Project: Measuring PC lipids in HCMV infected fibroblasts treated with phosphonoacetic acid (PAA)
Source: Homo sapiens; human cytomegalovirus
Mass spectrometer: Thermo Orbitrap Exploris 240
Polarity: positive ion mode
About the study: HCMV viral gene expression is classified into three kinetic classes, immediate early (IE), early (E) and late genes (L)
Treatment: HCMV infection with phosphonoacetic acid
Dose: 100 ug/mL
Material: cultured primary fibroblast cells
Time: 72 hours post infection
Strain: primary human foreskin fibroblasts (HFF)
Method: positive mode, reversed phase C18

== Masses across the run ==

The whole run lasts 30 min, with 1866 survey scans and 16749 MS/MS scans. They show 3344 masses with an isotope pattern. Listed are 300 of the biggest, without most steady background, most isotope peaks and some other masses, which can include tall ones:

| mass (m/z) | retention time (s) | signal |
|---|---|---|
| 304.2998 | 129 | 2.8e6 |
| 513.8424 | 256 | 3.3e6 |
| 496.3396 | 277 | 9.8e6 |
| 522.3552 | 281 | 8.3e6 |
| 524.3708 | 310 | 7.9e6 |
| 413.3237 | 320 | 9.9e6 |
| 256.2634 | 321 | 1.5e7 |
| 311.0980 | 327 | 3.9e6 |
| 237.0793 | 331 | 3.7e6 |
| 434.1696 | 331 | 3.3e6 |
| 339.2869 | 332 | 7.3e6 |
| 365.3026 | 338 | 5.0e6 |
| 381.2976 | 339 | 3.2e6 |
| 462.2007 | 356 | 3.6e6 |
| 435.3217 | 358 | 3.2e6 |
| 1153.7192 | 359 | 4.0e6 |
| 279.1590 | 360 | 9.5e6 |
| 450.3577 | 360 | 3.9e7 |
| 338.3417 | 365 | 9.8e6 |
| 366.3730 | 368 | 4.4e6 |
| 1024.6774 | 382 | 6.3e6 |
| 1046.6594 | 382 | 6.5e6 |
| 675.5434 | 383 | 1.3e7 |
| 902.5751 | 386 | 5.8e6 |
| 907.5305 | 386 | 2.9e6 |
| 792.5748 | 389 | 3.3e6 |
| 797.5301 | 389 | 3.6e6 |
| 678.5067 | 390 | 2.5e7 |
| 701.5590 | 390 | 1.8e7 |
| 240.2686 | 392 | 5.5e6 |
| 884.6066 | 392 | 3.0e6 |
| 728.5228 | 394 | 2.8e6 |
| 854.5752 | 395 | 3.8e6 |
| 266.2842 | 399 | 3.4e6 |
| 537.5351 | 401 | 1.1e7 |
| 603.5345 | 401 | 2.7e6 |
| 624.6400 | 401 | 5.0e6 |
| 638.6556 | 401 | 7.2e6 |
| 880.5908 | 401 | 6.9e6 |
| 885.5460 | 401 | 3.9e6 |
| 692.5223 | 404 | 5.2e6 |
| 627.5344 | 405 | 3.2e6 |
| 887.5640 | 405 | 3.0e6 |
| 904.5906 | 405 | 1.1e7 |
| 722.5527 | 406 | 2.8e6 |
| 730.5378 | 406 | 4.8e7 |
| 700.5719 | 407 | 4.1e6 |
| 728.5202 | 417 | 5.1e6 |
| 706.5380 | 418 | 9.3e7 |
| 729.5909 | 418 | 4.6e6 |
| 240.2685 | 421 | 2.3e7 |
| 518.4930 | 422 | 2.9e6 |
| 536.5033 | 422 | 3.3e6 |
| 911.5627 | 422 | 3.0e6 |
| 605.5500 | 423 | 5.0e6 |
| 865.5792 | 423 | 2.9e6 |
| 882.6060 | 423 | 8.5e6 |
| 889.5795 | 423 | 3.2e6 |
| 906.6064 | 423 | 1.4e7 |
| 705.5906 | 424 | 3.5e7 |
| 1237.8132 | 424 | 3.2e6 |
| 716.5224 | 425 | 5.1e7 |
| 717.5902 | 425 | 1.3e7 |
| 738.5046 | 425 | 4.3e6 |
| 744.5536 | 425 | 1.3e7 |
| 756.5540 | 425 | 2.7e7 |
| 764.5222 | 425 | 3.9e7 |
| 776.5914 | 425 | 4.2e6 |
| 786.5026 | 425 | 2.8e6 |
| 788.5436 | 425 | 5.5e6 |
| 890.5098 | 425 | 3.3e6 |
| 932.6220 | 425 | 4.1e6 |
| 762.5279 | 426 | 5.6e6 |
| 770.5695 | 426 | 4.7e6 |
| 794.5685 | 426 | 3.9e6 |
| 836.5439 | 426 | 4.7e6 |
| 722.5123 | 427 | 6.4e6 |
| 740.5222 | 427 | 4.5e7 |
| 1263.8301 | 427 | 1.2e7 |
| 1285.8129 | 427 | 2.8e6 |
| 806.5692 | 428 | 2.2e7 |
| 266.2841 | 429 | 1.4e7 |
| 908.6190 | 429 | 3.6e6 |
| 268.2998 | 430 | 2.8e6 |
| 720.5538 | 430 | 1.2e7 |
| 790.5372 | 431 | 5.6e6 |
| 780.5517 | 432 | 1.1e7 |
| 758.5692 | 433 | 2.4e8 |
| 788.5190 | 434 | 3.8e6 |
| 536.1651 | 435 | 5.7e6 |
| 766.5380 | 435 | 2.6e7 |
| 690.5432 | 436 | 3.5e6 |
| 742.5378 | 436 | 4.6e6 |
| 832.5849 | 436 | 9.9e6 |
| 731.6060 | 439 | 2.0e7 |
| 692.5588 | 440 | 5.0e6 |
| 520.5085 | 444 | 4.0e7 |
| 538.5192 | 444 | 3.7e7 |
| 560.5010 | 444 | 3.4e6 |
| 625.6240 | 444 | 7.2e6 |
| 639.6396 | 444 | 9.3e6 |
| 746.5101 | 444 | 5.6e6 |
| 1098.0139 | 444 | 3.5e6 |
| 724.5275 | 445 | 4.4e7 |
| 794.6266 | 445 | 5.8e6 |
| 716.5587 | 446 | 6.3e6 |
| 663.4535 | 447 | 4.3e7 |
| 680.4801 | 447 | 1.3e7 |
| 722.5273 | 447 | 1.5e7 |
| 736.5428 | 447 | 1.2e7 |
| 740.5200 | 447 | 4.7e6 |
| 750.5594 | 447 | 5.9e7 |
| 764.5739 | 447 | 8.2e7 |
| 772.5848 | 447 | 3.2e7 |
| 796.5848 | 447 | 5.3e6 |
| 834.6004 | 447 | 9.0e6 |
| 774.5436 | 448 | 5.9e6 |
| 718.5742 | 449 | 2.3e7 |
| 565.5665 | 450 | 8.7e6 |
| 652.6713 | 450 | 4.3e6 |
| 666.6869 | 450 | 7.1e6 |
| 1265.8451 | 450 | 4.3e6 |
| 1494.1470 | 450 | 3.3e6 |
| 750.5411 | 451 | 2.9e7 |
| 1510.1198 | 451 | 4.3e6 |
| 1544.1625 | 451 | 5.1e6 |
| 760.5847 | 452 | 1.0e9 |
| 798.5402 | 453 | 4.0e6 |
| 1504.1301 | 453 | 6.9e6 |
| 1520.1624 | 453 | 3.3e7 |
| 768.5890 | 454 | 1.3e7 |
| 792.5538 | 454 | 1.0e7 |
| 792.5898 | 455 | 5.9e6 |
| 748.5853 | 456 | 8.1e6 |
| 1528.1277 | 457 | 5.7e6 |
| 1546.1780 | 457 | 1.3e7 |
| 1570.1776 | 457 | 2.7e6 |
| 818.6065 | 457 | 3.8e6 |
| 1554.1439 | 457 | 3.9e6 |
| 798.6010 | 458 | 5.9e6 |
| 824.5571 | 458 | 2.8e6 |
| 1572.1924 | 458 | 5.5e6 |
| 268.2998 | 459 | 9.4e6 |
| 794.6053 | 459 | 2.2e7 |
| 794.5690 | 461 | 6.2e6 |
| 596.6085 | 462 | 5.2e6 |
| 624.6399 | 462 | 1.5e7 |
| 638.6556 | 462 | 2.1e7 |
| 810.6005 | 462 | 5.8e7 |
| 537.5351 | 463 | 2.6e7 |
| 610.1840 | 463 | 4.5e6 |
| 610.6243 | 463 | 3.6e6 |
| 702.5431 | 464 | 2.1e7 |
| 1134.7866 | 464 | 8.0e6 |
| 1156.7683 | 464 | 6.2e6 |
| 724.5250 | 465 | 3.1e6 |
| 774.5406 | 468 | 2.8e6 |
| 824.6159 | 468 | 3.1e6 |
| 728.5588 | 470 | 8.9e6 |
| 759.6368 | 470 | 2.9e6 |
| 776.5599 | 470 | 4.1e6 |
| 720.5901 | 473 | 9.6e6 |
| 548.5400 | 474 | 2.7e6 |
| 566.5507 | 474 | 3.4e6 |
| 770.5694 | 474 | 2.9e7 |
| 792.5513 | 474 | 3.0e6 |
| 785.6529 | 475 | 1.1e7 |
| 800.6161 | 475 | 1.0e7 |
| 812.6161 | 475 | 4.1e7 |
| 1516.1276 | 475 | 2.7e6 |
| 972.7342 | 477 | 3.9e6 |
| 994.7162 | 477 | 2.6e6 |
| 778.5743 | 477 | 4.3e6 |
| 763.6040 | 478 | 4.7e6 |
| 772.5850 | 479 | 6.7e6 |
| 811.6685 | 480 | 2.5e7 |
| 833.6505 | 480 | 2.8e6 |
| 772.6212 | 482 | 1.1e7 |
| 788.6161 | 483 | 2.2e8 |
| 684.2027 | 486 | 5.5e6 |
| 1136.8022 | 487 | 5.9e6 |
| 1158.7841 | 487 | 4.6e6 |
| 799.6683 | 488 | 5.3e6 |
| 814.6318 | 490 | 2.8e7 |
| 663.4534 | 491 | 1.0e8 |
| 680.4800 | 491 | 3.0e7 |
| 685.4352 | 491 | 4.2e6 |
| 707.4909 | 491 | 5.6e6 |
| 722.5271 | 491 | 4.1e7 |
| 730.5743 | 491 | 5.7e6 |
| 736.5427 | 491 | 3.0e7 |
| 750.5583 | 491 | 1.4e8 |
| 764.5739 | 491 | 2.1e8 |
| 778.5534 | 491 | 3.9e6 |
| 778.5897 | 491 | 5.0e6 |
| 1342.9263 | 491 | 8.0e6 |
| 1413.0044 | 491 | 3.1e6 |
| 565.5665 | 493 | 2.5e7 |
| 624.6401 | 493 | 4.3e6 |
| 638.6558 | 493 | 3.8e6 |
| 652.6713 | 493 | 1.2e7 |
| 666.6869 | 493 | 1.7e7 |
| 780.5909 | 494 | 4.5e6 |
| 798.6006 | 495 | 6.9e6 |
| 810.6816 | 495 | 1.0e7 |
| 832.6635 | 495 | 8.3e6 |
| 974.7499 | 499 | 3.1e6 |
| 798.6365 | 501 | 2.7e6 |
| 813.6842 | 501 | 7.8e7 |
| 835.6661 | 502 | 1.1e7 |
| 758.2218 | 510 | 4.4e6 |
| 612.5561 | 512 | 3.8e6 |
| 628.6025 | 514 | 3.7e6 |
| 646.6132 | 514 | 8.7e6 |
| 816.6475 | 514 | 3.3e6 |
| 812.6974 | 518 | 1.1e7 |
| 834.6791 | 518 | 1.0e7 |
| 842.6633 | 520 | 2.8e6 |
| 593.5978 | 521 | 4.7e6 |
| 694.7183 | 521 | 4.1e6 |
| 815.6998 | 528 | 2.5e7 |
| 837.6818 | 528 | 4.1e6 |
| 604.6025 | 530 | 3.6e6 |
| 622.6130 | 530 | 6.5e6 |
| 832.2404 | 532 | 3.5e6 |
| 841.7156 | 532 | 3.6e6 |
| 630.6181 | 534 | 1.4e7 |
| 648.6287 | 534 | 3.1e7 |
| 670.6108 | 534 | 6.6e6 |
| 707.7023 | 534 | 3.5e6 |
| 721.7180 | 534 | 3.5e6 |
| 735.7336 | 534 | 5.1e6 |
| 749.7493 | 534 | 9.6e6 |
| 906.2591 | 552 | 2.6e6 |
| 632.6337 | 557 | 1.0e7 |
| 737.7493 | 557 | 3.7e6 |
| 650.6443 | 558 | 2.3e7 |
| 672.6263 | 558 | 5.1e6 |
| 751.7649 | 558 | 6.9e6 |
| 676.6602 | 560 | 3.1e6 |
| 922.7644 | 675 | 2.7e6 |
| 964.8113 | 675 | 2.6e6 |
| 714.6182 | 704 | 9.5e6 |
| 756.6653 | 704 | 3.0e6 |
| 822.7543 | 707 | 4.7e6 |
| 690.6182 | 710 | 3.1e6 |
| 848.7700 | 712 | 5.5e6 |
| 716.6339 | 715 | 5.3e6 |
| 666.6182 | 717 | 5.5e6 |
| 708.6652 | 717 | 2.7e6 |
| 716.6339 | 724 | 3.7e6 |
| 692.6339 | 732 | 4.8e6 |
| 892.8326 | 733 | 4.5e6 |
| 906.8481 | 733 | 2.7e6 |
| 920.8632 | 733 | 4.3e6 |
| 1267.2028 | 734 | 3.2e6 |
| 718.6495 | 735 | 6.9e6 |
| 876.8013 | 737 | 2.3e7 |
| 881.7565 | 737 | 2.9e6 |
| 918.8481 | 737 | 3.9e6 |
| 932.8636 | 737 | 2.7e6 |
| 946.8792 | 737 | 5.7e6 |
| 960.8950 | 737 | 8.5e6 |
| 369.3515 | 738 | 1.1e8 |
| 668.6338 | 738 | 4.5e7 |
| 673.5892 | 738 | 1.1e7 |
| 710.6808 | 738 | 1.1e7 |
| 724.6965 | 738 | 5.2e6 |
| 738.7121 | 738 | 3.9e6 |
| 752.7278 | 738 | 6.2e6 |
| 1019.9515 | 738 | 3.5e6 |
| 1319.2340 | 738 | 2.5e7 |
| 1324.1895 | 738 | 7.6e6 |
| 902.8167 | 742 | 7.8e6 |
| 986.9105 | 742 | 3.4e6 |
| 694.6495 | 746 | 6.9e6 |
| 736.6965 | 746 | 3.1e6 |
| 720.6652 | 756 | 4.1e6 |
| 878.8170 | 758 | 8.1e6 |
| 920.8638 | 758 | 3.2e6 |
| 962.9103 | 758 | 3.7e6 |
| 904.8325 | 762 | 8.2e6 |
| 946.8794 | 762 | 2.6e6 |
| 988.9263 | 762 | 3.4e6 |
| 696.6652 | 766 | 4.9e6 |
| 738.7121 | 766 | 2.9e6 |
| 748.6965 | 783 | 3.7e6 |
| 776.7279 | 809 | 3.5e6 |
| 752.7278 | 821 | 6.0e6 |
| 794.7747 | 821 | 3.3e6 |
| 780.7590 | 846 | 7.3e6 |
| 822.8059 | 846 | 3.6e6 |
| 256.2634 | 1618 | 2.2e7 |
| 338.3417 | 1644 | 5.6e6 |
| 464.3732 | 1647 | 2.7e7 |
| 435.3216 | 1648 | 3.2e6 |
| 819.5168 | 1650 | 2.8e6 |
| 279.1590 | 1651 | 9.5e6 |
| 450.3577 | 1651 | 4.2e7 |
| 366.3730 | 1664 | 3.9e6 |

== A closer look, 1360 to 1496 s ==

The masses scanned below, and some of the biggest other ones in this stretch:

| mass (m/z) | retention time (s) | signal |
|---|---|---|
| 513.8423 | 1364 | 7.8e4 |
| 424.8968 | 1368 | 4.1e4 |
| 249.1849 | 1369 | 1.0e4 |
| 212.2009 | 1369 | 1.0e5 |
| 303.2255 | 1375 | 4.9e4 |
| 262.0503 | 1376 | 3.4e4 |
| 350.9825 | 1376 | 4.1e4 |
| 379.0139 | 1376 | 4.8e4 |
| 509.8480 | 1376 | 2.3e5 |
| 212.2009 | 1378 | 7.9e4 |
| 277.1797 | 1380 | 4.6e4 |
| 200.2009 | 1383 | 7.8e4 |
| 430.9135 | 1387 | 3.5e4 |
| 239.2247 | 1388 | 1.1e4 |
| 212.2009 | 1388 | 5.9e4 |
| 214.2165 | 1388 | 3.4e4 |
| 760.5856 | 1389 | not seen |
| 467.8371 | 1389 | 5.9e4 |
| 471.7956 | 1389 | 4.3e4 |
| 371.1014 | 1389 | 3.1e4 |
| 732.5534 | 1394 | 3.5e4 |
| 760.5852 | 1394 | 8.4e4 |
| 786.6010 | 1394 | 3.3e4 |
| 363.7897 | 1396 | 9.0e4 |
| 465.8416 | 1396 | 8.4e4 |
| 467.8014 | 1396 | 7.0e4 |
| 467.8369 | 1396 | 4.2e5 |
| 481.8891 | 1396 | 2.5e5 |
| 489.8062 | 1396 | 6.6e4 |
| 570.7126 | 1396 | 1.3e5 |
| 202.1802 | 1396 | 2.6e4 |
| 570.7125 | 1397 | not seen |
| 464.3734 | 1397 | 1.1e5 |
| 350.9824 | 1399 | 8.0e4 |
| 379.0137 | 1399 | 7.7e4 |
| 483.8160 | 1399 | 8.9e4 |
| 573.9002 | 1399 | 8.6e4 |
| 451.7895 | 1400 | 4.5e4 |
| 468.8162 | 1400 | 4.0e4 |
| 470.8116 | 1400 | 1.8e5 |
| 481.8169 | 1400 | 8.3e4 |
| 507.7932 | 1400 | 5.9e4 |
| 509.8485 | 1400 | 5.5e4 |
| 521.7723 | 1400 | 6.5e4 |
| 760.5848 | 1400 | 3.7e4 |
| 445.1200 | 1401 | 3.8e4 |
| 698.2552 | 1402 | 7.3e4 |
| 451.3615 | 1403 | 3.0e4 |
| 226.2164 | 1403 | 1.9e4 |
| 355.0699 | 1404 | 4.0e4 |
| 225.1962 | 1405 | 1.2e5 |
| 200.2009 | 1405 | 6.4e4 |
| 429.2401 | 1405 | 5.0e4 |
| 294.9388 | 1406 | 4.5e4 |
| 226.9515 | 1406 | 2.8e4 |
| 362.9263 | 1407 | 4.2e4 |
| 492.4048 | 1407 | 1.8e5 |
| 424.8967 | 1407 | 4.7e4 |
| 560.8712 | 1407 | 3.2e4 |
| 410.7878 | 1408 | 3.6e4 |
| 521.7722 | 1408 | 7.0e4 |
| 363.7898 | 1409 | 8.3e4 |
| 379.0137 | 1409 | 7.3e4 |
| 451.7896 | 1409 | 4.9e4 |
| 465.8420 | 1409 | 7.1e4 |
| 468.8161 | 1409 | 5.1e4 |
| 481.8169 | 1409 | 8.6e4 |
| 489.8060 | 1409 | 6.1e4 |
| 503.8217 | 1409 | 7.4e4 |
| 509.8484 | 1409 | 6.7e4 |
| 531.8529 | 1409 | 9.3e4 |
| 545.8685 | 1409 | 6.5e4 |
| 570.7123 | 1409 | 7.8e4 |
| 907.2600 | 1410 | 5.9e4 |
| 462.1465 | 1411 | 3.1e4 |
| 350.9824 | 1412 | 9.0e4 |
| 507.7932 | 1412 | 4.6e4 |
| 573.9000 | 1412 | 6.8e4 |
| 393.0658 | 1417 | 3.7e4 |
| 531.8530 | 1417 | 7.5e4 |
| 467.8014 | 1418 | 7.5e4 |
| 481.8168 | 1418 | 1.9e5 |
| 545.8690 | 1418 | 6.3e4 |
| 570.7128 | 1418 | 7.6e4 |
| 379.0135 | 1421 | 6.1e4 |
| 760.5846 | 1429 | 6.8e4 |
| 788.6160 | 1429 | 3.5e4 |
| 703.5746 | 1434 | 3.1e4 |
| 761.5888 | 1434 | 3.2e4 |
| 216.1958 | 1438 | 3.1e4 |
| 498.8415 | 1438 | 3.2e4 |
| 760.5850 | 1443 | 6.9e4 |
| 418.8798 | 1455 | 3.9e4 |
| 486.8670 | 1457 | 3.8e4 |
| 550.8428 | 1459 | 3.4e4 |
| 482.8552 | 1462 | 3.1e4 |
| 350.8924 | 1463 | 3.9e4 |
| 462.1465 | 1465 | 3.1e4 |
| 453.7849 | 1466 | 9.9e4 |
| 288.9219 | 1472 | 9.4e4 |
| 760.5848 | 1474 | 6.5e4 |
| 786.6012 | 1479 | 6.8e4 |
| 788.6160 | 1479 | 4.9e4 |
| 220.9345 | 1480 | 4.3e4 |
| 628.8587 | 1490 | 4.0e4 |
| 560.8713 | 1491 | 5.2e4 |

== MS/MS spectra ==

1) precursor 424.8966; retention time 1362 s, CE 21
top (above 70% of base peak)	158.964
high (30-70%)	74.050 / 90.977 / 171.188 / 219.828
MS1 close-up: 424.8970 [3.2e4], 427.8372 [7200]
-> Likely inorganic or metal-containing ion.

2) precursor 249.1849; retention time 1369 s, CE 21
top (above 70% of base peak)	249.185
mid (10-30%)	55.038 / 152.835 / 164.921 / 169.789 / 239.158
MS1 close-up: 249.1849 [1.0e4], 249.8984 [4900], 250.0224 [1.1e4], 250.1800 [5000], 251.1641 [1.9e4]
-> Best ion formula, uncertain: C16H25O2+.

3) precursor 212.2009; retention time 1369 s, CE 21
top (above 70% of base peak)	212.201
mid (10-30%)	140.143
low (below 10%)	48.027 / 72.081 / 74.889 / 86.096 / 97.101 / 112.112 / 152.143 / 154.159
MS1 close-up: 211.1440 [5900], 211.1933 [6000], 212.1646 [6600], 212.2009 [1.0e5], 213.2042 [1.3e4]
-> The ion is C13H26NO+.
Fragment ions: m/z 212.201 C13H26NO+ (precursor); m/z 154.159 C10H20N+ (C3H6O lost); m/z 152.143 C10H18N+ (C3H8O lost); m/z 140.143 C9H18N+ (C4H8O lost); m/z 112.112 C7H14N+ (C6H12O lost); m/z 97.101 C7H13+ (C6H13NO lost); m/z 86.096 C5H12N+ (C8H14O lost); m/z 72.081 C4H10N+ (C9H16O lost)

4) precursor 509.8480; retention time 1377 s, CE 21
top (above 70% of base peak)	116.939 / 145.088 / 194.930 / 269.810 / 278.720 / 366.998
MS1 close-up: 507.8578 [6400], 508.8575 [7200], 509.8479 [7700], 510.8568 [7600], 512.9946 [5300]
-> Likely inorganic or metal-containing ion.

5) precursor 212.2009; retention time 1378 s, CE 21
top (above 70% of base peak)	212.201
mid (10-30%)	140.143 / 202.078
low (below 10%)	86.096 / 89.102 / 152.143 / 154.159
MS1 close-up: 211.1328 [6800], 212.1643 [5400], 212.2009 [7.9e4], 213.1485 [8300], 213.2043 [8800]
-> The ion is C13H26NO+.
Fragment ions: m/z 212.201 C13H26NO+ (precursor); m/z 154.159 C10H20N+ (C3H6O lost); m/z 152.143 C10H18N+ (C3H8O lost); m/z 140.143 C9H18N+ (C4H8O lost); m/z 86.096 C5H12N+ (C8H14O lost)

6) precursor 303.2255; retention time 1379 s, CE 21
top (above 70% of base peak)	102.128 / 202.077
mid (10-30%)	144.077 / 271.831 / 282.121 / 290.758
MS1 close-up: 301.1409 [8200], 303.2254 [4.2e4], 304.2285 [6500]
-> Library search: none. Formula: undetermined.

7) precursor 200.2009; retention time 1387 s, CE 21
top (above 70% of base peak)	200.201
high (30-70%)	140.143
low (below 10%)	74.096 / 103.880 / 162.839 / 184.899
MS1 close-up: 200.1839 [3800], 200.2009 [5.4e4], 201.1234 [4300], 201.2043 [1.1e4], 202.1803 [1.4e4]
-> The ion is C12H26NO+.
Fragment ions: m/z 200.201 C12H26NO+ (precursor); m/z 140.143 C9H18N+ (C3H8O lost); m/z 74.096 C4H12N+ (C8H14O lost)

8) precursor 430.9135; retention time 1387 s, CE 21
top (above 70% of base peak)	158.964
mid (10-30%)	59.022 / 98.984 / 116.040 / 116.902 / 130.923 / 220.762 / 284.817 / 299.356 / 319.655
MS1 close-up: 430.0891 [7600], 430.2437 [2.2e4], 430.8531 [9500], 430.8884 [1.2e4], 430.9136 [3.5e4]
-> Likely salt cluster ion. The spectrum may be mixed.

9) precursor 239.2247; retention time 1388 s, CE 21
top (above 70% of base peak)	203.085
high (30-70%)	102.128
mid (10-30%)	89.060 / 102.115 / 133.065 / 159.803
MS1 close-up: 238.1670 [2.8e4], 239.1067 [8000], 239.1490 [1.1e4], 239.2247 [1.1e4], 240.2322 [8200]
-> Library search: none. Formula: undetermined. The spectrum may be mixed.

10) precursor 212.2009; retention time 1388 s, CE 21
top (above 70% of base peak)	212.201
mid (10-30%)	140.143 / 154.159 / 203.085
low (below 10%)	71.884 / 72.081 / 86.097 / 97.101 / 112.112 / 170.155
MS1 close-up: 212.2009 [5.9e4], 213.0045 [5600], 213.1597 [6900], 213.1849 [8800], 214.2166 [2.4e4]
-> The ion is C13H26NO+.
Fragment ions: m/z 212.201 C13H26NO+ (precursor); m/z 154.159 C10H20N+ (C3H6O lost); m/z 140.143 C9H18N+ (C4H8O lost); m/z 112.112 C7H14N+ (C6H12O lost); m/z 97.101 C7H13+ (C6H13NO lost); m/z 86.097 C5H12N+ (C8H14O lost); m/z 72.081 C4H10N+ (C9H16O lost)

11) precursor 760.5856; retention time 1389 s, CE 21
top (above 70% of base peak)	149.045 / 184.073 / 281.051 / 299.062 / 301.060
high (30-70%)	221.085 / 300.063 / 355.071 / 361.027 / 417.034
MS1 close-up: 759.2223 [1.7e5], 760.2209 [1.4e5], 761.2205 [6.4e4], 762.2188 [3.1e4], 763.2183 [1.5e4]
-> Level 3: PC 34:1 | C42H82NO8P | [M+H]+.
Fragment ions: m/z 184.073 C5H15NO4P+; m/z 149.045 C5H9O5+

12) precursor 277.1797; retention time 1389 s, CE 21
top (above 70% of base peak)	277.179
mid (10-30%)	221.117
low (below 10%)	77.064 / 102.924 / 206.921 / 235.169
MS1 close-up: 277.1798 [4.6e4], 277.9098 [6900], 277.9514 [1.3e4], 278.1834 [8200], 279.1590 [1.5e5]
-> The ion is C17H25O3+.
Fragment ions: m/z 277.179 C17H25O3+ (precursor); m/z 235.169 C15H23O2+ (C2H2O lost); m/z 221.117 C13H17O3+ (C4H8 lost)

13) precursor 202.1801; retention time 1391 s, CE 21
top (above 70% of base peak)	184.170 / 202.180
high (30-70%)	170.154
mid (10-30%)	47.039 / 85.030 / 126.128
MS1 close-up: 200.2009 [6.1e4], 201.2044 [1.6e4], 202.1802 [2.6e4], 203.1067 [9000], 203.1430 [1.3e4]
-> C11H24NO2+; most likely C11H23NO2 as [M+H]+. No structure assigned.
Fragment ions: m/z 202.180 C11H24NO2+ (precursor); m/z 184.170 C11H22NO+ (H2O lost); m/z 170.154 C10H20NO+ (CH4O lost); m/z 126.128 C8H16N+ (C3H8O2 lost)
Ranked candidates for C11H23NO2 [M+H]+: 11-aminoundecanoicacid, NCCCCCCCCCCC(=O)O: 0.30; something else: 0.70

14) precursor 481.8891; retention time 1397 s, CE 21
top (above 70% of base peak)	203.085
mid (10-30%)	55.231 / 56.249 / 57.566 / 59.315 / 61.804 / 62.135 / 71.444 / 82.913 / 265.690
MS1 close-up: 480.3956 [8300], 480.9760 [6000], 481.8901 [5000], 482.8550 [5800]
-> Likely inorganic or metal-containing ion. A better scan would help confirm this.

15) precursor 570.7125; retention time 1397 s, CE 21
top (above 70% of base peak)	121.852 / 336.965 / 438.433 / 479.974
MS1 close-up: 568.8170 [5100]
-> Likely inorganic or metal-containing ion.

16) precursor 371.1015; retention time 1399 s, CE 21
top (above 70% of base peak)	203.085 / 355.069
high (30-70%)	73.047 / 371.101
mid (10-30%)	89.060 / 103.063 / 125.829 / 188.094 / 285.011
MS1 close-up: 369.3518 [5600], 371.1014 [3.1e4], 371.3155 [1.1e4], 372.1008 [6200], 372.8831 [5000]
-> Likely siloxane background ion.

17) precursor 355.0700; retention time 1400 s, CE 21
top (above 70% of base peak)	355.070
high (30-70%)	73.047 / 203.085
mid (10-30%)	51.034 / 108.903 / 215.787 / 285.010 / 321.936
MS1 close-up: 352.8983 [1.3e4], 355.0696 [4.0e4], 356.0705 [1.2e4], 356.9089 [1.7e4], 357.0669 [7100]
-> Likely siloxane background ion.

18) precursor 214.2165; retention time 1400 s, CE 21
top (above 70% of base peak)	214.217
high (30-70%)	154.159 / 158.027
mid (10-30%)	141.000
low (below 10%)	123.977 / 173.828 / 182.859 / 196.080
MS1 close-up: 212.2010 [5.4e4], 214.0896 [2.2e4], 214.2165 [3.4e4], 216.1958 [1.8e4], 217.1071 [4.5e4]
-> Best ion formula, uncertain: C13H28NO+.

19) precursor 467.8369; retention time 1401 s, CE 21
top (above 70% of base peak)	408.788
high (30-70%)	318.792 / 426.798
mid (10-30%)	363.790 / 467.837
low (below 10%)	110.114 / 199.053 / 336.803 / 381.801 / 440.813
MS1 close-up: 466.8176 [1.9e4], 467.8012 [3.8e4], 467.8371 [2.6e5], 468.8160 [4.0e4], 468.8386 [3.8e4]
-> Likely inorganic or metal-containing ion.

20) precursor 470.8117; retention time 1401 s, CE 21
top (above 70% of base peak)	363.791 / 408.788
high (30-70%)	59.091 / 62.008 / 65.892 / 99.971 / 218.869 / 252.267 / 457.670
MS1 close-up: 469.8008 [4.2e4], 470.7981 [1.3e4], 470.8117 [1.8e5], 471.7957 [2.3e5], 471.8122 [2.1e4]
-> Likely inorganic or metal-containing ion.

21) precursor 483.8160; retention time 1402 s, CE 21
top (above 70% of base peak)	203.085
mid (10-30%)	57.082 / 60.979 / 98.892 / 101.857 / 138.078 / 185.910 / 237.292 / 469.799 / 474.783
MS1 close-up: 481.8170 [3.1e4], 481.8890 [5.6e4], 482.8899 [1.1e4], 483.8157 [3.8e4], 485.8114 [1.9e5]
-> Likely inorganic or metal-containing ion.

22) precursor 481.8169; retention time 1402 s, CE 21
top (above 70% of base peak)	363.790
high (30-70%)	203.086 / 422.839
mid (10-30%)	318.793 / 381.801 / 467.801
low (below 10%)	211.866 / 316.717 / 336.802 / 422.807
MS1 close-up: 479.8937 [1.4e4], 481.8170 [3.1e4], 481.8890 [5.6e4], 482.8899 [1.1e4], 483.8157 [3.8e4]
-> Likely inorganic or metal-containing ion. The spectrum may be mixed.

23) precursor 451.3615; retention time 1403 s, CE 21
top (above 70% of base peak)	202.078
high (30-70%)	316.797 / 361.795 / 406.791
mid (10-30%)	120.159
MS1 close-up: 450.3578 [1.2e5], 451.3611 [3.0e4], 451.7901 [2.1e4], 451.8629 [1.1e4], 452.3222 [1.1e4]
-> Best ion formula, uncertain: C27H48NO4+. What was isolated is the M+1 isotope of that ion. The spectrum may be mixed.

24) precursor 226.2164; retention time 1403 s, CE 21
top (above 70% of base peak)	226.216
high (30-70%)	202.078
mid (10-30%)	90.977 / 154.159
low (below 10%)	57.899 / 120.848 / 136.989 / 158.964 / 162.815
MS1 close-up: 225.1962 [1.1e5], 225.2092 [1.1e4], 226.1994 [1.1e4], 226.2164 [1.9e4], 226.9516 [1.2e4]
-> Best ion formula, uncertain: C14H28NO+. A better scan would help confirm this.

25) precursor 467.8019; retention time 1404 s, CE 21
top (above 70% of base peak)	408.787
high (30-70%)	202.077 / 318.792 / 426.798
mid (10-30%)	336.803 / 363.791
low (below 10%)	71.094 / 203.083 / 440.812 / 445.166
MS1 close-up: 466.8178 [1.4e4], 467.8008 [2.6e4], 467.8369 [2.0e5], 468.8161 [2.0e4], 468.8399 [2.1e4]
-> Likely inorganic or metal-containing ion. The spectrum may be mixed.

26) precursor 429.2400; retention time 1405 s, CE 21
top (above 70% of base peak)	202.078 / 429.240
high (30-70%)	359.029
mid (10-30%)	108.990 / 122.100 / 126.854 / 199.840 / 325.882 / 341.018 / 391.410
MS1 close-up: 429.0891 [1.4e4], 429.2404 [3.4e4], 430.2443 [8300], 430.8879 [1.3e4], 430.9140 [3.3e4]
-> Likely siloxane background ion. A better scan would help confirm this.

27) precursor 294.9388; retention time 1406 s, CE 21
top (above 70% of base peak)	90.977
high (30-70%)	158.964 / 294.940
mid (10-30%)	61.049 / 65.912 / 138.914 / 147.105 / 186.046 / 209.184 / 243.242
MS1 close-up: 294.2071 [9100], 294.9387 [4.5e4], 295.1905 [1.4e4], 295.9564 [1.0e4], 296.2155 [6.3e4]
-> Likely salt cluster ion. A better scan would help confirm this.

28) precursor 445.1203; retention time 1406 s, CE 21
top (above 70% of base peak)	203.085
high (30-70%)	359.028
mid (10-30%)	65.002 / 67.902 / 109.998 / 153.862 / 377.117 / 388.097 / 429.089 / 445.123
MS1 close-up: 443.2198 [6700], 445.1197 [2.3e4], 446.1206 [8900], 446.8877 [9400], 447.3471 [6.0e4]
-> Likely siloxane background ion. A better scan would help confirm this.

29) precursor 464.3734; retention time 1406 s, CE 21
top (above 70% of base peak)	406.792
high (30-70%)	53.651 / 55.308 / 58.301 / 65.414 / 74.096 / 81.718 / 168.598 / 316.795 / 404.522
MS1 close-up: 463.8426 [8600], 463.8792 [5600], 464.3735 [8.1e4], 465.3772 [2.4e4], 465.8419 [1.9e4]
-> Best ion formula, uncertain: C28H50NO4+. A better scan would help confirm this. Some main peaks are unassigned, so the spectrum may be mixed.

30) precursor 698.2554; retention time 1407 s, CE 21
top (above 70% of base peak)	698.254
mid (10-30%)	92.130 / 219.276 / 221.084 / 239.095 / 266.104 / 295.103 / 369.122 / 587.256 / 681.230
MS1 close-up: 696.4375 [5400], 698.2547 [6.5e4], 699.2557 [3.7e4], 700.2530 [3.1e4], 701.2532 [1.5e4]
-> Formula only (level 4): C31H42N5O10P, [M+Na]+.
Fragment ions: m/z 698.254 C31H42N5NaO10P+ (precursor); m/z 681.230 C31H39N4NaO10P+ (NH3 lost); m/z 266.104 C14H12N5O+

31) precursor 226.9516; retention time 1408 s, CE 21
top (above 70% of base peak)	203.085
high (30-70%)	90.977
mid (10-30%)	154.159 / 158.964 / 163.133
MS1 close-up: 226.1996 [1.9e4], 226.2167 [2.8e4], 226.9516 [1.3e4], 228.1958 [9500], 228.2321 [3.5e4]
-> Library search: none. Formula: undetermined.

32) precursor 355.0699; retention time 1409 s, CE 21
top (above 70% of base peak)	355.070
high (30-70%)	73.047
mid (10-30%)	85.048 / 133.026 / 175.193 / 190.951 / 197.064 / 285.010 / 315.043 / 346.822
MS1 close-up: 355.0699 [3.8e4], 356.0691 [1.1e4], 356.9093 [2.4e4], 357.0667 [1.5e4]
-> Likely siloxane background ion. A better scan would help confirm this.

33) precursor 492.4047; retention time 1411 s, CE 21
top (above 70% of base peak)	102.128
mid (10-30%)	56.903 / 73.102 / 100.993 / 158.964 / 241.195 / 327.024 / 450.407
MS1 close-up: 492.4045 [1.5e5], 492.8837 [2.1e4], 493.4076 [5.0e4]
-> Best ion formula, uncertain: C30H54NO4+.
Fragment ions: m/z 241.195 C18H25+; m/z 102.128 C6H16N+; m/z 73.102 C5H13+

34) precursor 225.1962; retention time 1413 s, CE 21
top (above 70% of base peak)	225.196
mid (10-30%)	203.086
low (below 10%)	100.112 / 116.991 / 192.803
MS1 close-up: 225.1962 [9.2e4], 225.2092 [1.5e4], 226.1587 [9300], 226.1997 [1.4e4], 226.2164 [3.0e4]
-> Best ion formula, uncertain: C13H25N2O+.

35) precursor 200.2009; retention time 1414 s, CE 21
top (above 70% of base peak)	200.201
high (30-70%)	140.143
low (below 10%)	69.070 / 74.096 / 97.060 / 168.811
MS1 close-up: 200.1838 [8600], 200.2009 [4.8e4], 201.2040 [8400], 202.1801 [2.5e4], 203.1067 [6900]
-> The ion is C12H26NO+.
Fragment ions: m/z 200.201 C12H26NO+ (precursor); m/z 140.143 C9H18N+ (C3H8O lost); m/z 74.096 C4H12N+ (C8H14O lost); m/z 69.070 C5H9+ (C7H17NO lost)

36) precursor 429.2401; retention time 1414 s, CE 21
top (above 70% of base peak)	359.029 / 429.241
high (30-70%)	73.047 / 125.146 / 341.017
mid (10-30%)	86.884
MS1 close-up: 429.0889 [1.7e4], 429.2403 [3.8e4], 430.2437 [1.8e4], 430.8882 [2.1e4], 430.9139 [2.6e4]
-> Likely siloxane background ion. A better scan would help confirm this.

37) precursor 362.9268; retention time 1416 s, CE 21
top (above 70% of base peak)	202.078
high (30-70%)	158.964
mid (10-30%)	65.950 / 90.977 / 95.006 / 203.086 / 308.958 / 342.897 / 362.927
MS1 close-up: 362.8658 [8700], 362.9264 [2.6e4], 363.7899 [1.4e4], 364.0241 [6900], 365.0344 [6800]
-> Likely salt cluster ion.

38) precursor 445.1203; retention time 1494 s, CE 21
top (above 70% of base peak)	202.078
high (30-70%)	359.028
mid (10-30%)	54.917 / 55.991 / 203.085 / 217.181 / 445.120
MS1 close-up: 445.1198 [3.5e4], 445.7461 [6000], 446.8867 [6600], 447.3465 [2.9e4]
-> Likely siloxane background ion. A better scan would help confirm this.

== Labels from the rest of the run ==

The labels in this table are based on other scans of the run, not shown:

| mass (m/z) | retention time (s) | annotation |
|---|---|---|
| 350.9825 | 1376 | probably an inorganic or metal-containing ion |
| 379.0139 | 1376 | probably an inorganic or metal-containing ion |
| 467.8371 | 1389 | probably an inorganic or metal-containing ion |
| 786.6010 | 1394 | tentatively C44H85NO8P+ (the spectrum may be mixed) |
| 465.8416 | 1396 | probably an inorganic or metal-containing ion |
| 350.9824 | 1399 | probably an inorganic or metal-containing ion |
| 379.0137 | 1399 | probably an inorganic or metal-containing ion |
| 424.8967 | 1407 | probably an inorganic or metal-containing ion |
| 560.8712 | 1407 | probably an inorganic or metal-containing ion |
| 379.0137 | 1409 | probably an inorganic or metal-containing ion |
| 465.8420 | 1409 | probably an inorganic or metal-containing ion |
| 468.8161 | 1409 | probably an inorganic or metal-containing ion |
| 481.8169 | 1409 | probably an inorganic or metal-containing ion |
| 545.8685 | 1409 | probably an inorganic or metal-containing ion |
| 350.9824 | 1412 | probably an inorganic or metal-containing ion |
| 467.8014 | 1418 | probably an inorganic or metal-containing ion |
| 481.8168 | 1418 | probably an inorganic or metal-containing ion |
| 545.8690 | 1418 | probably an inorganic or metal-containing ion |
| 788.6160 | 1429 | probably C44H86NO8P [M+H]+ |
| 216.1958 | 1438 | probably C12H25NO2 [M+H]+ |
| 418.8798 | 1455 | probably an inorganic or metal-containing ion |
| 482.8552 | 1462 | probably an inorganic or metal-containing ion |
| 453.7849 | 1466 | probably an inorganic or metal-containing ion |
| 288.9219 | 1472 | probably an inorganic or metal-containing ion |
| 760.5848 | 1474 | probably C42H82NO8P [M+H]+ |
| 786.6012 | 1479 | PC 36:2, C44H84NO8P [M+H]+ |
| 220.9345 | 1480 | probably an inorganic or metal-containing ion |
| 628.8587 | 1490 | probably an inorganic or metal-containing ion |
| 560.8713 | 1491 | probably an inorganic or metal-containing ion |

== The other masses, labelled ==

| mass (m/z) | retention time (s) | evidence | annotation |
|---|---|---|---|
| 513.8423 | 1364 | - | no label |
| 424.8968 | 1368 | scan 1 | probably an inorganic or metal-containing ion |
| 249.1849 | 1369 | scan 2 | tentatively C16H25O2+ |
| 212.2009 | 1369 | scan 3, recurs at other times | C13H26NO+ (perhaps background, or a peak's tail) |
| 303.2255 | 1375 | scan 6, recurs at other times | no label (perhaps background, or a peak's tail) |
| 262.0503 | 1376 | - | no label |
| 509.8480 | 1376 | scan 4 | probably an inorganic or metal-containing ion |
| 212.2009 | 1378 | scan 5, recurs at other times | C13H26NO+ (perhaps background, or a peak's tail) |
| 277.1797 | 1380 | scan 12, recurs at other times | C17H25O3+ (perhaps background, or a peak's tail) |
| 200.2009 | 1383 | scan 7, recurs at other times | C12H26NO+ (perhaps background, or a peak's tail) |
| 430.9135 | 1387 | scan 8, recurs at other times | probably a salt cluster ion (perhaps background, or a peak's tail) |
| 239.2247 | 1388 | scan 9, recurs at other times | no label (perhaps background, or a peak's tail) |
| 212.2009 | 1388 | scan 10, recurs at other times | C13H26NO+ (perhaps background, or a peak's tail) |
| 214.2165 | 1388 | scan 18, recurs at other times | tentatively C13H28NO+ (perhaps background, or a peak's tail) |
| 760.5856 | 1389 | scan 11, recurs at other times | PC 34:1, C42H82NO8P [M+H]+ (not in the survey scan, so doubtful) (perhaps background, or a peak's tail) |
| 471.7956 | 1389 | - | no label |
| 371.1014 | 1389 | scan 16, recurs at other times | probably a siloxane background ion (perhaps background, or a peak's tail) |
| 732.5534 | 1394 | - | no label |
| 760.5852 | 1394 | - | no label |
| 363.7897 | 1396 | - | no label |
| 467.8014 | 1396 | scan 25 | probably an inorganic or metal-containing ion |
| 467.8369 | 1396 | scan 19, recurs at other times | probably an inorganic or metal-containing ion (perhaps background, or a peak's tail) |
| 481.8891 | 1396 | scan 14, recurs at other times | probably an inorganic or metal-containing ion (perhaps background, or a peak's tail) |
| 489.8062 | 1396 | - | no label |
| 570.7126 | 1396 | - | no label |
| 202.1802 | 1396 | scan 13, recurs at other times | probably C11H23NO2 [M+H]+ (perhaps background, or a peak's tail) |
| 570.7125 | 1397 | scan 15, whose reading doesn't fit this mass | no label |
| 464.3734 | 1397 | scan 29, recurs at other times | tentatively C28H50NO4+ (the spectrum may be mixed) (perhaps background, or a peak's tail) |
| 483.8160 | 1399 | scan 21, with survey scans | probably an isotope peak of 481.8169 |
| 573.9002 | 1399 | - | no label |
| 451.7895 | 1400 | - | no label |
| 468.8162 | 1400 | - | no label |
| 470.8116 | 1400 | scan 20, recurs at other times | probably an inorganic or metal-containing ion (perhaps background, or a peak's tail) |
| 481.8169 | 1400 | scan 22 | probably an inorganic or metal-containing ion |
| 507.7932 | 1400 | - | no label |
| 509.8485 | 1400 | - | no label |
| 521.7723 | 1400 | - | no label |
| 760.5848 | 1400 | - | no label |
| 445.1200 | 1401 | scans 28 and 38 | probably a siloxane background ion |
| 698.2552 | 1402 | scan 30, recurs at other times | probably C31H42N5O10P [M+Na]+ (perhaps background, or a peak's tail) |
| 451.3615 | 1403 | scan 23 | perhaps an isotope peak of C27H48NO4+ |
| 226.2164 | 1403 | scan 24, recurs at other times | tentatively C14H28NO+ (perhaps background, or a peak's tail) |
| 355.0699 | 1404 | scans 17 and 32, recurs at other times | probably a siloxane background ion (perhaps background, or a peak's tail) |
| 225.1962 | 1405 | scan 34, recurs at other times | tentatively C13H25N2O+ (perhaps background, or a peak's tail) |
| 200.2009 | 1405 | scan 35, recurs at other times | C12H26NO+ (perhaps background, or a peak's tail) |
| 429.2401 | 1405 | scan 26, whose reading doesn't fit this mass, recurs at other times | no label (perhaps background, or a peak's tail) |
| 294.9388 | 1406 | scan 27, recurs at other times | probably a salt cluster ion (perhaps background, or a peak's tail) |
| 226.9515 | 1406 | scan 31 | no label |
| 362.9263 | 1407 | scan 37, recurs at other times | probably a salt cluster ion (perhaps background, or a peak's tail) |
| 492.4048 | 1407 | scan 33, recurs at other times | tentatively C30H54NO4+ (perhaps background, or a peak's tail) |
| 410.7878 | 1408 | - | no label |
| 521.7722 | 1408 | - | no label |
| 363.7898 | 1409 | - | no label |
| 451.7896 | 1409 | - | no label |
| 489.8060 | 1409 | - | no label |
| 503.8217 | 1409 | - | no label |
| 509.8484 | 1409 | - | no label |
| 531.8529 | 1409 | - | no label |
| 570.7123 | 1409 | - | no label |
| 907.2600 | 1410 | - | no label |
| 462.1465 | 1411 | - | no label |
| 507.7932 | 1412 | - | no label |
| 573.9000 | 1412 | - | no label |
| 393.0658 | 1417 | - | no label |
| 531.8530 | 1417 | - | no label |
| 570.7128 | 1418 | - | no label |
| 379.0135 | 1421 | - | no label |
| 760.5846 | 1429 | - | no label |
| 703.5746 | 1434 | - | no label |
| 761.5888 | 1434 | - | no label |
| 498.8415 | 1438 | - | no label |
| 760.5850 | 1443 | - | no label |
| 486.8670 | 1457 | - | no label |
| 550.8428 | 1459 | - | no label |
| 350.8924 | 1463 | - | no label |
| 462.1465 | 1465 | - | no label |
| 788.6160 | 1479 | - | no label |